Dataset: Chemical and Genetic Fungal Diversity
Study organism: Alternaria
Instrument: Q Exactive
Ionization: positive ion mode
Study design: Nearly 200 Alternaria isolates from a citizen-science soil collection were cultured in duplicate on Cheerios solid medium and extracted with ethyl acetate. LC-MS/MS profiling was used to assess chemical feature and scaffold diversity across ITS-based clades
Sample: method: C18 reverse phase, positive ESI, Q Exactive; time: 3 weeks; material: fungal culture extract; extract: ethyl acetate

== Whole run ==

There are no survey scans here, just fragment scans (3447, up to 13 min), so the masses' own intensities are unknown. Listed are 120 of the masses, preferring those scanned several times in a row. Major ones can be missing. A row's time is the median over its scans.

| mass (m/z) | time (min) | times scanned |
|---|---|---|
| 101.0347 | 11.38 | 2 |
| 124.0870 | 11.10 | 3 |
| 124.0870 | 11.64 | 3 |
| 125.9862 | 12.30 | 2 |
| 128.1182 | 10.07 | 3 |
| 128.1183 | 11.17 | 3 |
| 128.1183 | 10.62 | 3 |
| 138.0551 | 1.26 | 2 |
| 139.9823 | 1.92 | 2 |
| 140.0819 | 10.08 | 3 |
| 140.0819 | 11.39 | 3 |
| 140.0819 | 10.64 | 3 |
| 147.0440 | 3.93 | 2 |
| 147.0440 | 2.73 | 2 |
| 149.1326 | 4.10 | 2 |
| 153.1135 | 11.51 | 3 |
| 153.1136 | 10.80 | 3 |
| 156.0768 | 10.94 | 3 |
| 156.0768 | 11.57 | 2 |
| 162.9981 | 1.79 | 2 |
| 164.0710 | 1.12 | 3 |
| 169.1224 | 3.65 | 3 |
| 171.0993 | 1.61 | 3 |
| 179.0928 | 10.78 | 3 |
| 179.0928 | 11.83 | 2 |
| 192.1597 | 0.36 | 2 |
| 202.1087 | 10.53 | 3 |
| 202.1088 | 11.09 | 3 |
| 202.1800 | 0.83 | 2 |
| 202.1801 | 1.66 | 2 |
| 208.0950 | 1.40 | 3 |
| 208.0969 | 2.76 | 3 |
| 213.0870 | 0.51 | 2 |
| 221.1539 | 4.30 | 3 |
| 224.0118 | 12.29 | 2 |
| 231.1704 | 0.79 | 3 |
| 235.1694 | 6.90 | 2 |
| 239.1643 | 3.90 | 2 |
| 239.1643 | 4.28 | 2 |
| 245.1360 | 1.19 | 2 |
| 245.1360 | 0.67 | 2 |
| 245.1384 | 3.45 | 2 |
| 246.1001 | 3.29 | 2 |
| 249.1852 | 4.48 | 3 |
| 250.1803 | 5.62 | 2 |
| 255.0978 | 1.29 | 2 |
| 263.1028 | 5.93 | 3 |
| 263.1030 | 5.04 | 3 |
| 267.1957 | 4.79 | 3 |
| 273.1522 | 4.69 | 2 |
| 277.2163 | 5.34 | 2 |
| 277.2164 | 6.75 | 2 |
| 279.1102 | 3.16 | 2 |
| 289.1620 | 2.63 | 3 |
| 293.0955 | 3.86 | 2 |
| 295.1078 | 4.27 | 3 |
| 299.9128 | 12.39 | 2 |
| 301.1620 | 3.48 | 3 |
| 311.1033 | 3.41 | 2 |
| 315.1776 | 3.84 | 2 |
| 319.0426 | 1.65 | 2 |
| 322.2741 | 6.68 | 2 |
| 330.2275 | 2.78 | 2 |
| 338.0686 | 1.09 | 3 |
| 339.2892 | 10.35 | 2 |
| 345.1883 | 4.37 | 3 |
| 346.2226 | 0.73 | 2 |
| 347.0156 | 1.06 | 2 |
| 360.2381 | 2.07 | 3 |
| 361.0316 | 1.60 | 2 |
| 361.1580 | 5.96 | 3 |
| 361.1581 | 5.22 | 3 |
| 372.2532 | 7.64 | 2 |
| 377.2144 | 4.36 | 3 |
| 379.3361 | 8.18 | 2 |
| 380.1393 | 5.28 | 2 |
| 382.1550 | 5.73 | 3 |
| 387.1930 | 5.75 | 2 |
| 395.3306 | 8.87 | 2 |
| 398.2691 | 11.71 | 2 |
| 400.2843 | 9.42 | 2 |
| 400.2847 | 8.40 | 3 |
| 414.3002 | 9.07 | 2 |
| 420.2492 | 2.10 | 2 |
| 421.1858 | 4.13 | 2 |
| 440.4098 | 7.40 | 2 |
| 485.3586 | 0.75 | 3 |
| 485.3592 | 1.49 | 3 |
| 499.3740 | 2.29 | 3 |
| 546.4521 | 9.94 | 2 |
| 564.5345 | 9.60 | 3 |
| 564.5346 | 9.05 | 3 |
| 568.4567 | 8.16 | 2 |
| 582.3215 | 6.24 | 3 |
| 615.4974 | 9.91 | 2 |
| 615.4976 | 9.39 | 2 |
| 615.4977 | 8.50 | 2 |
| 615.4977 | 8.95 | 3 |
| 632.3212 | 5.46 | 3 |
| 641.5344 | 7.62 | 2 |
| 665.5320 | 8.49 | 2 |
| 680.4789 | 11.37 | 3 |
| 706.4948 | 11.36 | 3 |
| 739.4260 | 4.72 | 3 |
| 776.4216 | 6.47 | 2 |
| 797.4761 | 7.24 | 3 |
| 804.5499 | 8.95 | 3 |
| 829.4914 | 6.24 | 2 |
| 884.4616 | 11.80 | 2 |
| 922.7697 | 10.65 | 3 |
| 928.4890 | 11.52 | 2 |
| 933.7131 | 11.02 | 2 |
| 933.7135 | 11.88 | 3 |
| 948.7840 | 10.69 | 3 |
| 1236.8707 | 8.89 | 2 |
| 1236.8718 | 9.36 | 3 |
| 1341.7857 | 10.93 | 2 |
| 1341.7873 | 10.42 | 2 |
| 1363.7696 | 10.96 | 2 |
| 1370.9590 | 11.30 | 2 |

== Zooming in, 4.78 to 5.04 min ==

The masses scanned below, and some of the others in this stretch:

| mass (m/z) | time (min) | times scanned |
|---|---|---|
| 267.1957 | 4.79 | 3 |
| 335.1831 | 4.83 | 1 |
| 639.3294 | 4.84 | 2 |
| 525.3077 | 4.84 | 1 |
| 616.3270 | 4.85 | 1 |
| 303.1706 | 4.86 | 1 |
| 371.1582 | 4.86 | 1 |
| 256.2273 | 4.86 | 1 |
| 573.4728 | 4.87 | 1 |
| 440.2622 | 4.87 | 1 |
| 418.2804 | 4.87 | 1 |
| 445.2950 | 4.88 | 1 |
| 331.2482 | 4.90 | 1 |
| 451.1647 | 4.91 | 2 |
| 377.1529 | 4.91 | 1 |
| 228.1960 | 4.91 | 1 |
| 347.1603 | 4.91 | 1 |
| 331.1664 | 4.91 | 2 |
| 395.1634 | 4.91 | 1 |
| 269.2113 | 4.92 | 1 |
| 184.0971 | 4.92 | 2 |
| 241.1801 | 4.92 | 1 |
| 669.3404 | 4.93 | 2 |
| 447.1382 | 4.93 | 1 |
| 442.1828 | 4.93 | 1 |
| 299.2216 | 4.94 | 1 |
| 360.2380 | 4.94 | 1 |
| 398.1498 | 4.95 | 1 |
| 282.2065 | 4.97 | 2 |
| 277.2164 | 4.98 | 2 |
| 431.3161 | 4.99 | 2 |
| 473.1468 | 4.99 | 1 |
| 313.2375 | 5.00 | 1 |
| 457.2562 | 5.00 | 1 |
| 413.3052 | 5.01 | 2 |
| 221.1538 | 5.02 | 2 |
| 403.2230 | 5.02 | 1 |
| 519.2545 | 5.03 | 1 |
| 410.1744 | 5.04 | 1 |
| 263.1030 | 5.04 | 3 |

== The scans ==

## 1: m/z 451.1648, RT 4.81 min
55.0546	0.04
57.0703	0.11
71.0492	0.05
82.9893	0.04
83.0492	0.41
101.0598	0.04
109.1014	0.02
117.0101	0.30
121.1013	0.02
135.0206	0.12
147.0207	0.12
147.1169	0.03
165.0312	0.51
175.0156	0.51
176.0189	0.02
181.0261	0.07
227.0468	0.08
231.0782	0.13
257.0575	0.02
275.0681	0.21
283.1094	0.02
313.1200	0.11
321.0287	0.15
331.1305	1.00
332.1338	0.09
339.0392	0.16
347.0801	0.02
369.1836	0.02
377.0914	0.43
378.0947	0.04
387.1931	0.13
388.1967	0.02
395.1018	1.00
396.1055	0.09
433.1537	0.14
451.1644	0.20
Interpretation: Mass differences fit H2O to 433.1537, C4H8 to 395.1018. Peaks explained: 395.1018 C15H25O8P2+, 377.0914 C15H23O7P2+, 339.0392 C11H17O8P2+, 175.0156 C6H8O4P+, 165.0312 C5H10O4P+, 83.0492 C5H7O+. Best ion formula, uncertain: C19H33O8P2+.

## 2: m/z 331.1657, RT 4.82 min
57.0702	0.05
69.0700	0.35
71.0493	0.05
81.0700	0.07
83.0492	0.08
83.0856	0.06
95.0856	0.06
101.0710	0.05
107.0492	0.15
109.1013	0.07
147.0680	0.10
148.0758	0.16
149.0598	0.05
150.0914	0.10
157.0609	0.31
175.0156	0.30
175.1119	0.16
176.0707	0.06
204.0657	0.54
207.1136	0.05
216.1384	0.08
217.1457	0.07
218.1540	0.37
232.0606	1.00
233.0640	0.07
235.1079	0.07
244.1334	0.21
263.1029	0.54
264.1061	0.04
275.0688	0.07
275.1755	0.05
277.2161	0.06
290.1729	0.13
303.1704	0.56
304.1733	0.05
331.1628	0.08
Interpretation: Mass differences fit CO to 303.1704, C5H8 to 263.1029. Best ion formula, uncertain: C18H23N2O4+. The call may need more than this one scan.

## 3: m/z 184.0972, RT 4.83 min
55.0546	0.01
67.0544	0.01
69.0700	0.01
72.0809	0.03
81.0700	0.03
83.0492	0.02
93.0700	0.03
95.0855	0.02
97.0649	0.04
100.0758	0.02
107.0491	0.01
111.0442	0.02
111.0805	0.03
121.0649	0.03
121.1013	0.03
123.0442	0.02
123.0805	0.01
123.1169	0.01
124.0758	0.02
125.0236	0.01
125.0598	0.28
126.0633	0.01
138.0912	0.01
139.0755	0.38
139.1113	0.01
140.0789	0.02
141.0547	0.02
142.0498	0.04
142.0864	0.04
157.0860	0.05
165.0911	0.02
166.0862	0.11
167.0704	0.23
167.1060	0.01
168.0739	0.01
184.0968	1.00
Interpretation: Ion C9H14NO3+, likely [M+H]+ of C9H13NO3; structure open.
Chance of each structure for C9H13NO3 [M+H]+: 3-Aipta, CC(=O)C1=C(O)C(C(C)C)NC1=O 15%; not listed 85%

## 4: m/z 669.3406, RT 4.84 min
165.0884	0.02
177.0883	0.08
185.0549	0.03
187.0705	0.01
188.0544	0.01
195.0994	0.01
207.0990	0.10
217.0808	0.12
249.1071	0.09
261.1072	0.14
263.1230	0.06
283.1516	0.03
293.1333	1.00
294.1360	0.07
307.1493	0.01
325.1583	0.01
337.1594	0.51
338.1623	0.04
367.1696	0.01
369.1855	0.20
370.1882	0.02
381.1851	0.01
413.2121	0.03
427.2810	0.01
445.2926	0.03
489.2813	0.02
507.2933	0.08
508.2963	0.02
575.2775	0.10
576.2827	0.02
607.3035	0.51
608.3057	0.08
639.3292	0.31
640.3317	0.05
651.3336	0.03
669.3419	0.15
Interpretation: Mass differences fit CH2O to 639.3292. Assigned ions: 639.3292 C23H44N12NaO8+, 607.3035 C22H40N12NaO7+, 337.1594 C12H22N6NaO4+, 261.1072 C9H14N6NaO2+. Best ion formula, uncertain: C24H46N12NaO9+.
Chance of each structure for C24H46N12O9 [M+Na]+: COCN(COC)c1nc(NCOCNc2nc(N(COC)COC)nc(N(COC)COC)n2)nc(N(COC)COC)n1 18%; not listed 82%

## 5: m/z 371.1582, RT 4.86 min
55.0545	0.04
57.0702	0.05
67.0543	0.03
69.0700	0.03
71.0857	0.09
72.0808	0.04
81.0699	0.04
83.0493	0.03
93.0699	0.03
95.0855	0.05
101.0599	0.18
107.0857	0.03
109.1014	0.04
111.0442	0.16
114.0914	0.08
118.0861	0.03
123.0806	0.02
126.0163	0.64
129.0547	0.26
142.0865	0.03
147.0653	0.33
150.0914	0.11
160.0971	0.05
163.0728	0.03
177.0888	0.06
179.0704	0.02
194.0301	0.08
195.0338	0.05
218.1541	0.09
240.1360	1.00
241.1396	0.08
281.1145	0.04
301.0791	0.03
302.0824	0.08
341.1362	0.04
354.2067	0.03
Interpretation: Peaks explained: 240.1360 C14H19NNaO+, 126.0163 C3H5NNaO3+. Best ion formula, uncertain: C18H24N2NaO5+.

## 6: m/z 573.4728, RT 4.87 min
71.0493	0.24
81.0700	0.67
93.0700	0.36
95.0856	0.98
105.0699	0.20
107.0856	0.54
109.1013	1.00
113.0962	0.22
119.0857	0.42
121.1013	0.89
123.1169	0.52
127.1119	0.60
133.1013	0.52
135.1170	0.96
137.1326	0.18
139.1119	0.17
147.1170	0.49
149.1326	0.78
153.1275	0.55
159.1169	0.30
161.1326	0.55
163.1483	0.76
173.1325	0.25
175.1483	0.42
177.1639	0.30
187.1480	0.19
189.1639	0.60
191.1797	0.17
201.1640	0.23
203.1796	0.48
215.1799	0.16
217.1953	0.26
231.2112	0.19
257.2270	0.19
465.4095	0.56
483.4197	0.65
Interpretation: Formula candidates: C33H65O7+, score 0.85. Top candidate: [M+H]+ of C33H64O7. Assuming C33H65O7+: peaks explained: 135.1170 C10H15+, 109.1013 C8H13+, 95.0856 C7H11+.

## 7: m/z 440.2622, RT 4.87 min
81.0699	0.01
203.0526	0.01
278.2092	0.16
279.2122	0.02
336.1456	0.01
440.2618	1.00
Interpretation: Mass differences fit C6H10O5 to 278.2092. Best ion formula, uncertain: C21H39NNaO7+.

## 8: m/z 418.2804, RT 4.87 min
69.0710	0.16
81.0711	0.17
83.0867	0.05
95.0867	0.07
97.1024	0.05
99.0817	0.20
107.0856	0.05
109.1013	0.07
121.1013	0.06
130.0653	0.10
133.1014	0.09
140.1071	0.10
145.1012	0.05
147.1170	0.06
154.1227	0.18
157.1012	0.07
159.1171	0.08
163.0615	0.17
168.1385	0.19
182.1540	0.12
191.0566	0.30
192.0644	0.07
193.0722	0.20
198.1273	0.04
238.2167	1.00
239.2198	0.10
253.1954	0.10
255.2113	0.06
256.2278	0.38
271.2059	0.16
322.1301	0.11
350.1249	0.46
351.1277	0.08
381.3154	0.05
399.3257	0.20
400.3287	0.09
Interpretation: Mass differences fit C6H10O5 to 256.2278, C6H12O6 to 238.2167. Assigned product ions: 271.2059 C19H27O+, 256.2278 C15H30NO2+, 238.2167 C15H28NO+, 182.1540 C11H20NO+, 168.1385 C10H18NO+, 154.1227 C9H16NO+. Best ion formula, uncertain: C21H40NO7+.

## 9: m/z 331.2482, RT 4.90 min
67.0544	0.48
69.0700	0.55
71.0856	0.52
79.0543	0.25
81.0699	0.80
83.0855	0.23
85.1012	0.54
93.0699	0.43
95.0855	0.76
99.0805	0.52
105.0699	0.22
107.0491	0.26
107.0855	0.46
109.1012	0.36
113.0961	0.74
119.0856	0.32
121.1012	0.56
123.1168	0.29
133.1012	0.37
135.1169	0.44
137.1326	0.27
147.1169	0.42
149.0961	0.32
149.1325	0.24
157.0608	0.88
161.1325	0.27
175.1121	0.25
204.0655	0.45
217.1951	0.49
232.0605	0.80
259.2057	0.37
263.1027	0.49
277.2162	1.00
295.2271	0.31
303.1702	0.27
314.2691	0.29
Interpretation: Mass differences fit 2 H2O to 295.2271, 3 H2O to 277.2162. Fragments: 277.2162 C18H29O2+, 95.0855 C7H11+, 81.0699 C6H9+. Best ion formula, uncertain: C18H35O5+.

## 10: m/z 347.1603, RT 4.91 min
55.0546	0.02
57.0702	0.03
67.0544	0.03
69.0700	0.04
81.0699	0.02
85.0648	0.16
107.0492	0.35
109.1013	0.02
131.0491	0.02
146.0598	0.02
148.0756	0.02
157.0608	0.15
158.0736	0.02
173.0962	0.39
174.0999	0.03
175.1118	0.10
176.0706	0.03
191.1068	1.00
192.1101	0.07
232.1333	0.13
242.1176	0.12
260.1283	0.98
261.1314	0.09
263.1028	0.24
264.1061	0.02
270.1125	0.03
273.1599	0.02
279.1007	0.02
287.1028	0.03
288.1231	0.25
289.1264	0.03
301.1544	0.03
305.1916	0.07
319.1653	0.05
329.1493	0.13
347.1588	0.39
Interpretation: Fragments: 260.1283 C15H18NO3+, 191.1068 C12H15O2+. The ion is C18H23N2O5+.

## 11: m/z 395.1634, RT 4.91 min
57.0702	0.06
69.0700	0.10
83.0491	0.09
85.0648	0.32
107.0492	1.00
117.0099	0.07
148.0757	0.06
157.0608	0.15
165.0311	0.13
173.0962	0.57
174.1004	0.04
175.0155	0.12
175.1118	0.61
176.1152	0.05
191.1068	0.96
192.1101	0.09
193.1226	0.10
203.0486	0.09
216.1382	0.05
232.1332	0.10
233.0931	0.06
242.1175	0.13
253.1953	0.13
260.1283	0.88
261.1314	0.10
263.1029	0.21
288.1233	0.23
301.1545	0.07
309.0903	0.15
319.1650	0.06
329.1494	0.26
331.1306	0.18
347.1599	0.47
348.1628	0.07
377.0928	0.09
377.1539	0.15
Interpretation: Reads as calcium adduct ion (CaC13H31N4O5S+).

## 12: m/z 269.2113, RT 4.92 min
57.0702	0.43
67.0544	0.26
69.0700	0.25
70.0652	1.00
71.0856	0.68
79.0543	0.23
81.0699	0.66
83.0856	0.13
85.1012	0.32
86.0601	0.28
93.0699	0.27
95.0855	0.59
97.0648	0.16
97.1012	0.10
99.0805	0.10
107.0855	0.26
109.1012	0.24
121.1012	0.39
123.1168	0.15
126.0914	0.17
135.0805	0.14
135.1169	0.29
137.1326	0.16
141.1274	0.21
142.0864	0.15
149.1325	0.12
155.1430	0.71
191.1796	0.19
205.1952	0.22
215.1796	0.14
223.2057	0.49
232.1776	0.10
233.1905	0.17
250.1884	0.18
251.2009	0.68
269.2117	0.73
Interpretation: Mass differences fit H2O to 251.2009, 2 H2O to 233.1905, CH2O2 to 223.2057, CH2O2 + H2O to 205.1952. Low-mass fragments fit 155.1430 C10H19O+, 95.0855 C7H11+, 81.0699 C6H9+, 71.0856 C5H11+, 57.0702 C4H9+.

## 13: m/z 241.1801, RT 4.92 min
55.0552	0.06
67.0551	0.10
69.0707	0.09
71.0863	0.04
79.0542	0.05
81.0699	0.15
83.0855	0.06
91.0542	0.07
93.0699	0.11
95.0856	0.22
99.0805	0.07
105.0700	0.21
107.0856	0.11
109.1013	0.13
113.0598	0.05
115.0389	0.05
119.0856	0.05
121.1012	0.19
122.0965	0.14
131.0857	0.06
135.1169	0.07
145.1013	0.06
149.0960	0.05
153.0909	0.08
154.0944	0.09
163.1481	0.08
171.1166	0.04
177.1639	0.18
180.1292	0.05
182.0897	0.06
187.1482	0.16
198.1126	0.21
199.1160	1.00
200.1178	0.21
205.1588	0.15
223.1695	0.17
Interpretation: Mass differences fit H2O to 223.1695, 2 H2O to 205.1588, 3 H2O to 187.1482, CH2O2 + H2O to 177.1639. Peaks explained: 121.1012 C9H13+, 105.0700 C8H9+, 95.0856 C7H11+. The ion is C14H25O3+.

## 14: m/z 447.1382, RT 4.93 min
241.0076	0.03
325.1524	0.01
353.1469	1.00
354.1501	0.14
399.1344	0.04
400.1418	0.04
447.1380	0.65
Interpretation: Assigned product ions: 399.1344 C19H24N2NaO4S+, 353.1469 C18H22N2NaO4+. Ion C20H28N2NaO4S2+, likely [M+Na]+ of C20H28N2O4S2; structure open. Likely class: Carboxylic acids and derivatives.
Chance of each structure for C20H28N2O4S2 [M+Na]+: CC=C(COc1ccc(CC2(SC)C(=O)N(C)C(SC)C(=O)N2C)cc1)OC 6%; CSC1C(=O)N(C)C(Cc2ccc(OC=CC(C)CO)cc2)(SC)C(=O)N1C 4%; not listed 90%

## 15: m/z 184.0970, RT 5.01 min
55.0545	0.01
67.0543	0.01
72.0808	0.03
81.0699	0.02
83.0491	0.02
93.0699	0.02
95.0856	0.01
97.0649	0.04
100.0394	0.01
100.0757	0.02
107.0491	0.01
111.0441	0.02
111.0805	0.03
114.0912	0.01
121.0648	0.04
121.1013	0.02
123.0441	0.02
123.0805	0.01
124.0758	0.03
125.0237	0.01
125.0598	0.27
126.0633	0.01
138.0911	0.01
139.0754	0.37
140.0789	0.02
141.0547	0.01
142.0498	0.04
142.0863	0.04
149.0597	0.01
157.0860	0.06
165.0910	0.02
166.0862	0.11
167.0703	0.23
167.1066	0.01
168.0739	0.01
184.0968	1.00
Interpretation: Assigned product ions: 139.0754 C8H11O2+, 125.0598 C7H9O2+. Ion C9H14NO3+, likely [M+H]+ of C9H13NO3; structure open.
Chance of each structure for C9H13NO3 [M+H]+: 3-Aipta, CC(=O)C1=C(O)C(C(C)C)NC1=O 15%; not listed 85%

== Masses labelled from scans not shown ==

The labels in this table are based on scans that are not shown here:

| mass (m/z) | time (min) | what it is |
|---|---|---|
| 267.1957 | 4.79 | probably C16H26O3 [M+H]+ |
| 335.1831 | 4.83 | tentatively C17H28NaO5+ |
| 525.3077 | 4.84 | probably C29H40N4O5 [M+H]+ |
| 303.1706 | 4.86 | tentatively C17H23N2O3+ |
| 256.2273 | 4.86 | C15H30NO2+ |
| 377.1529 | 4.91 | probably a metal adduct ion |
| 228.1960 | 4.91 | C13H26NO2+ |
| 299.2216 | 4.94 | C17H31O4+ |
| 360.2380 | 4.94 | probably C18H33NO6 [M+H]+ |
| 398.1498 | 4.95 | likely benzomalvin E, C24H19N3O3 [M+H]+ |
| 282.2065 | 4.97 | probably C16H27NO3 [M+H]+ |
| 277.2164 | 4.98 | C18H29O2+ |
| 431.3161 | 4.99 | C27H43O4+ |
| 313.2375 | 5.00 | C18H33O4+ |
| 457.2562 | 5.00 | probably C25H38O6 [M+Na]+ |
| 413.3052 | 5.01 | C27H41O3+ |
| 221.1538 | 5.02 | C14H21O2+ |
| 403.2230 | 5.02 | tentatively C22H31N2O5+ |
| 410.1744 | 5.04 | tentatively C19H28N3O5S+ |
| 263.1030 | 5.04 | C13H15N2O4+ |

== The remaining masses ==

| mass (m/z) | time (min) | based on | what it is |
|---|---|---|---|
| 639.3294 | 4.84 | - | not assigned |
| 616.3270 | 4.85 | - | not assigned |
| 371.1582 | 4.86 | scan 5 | tentatively C18H24N2NaO5+ |
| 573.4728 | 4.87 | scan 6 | not assigned |
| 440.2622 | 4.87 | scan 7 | tentatively C21H39NNaO7+ |
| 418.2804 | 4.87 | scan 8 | tentatively C21H40NO7+ |
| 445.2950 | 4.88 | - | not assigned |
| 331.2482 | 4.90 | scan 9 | tentatively C18H35O5+ |
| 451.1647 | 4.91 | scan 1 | tentatively C19H33O8P2+ |
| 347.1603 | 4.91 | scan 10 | C18H23N2O5+ |
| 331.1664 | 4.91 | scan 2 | tentatively C18H23N2O4+ |
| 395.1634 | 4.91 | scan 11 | probably a calcium adduct ion |
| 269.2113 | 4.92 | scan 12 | not assigned |
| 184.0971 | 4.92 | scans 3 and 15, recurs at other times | probably C9H13NO3 [M+H]+ (perhaps background, or a peak's tail) |
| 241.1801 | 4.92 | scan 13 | C14H25O3+ |
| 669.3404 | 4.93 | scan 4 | tentatively C24H46N12NaO9+ |
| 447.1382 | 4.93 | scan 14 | probably C20H28N2O4S2 [M+Na]+ |
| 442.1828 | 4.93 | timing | probably [M+NH4]+ of the molecule that gives 447.1382 (C20H28N2O4S2) |
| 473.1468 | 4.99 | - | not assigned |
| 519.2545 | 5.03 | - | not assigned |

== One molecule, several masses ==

- At 4.93 min, 2 masses probably come from one molecule, C20H28N2O4S2: 447.1382 [M+Na]+ and 442.1828 [M+NH4]+.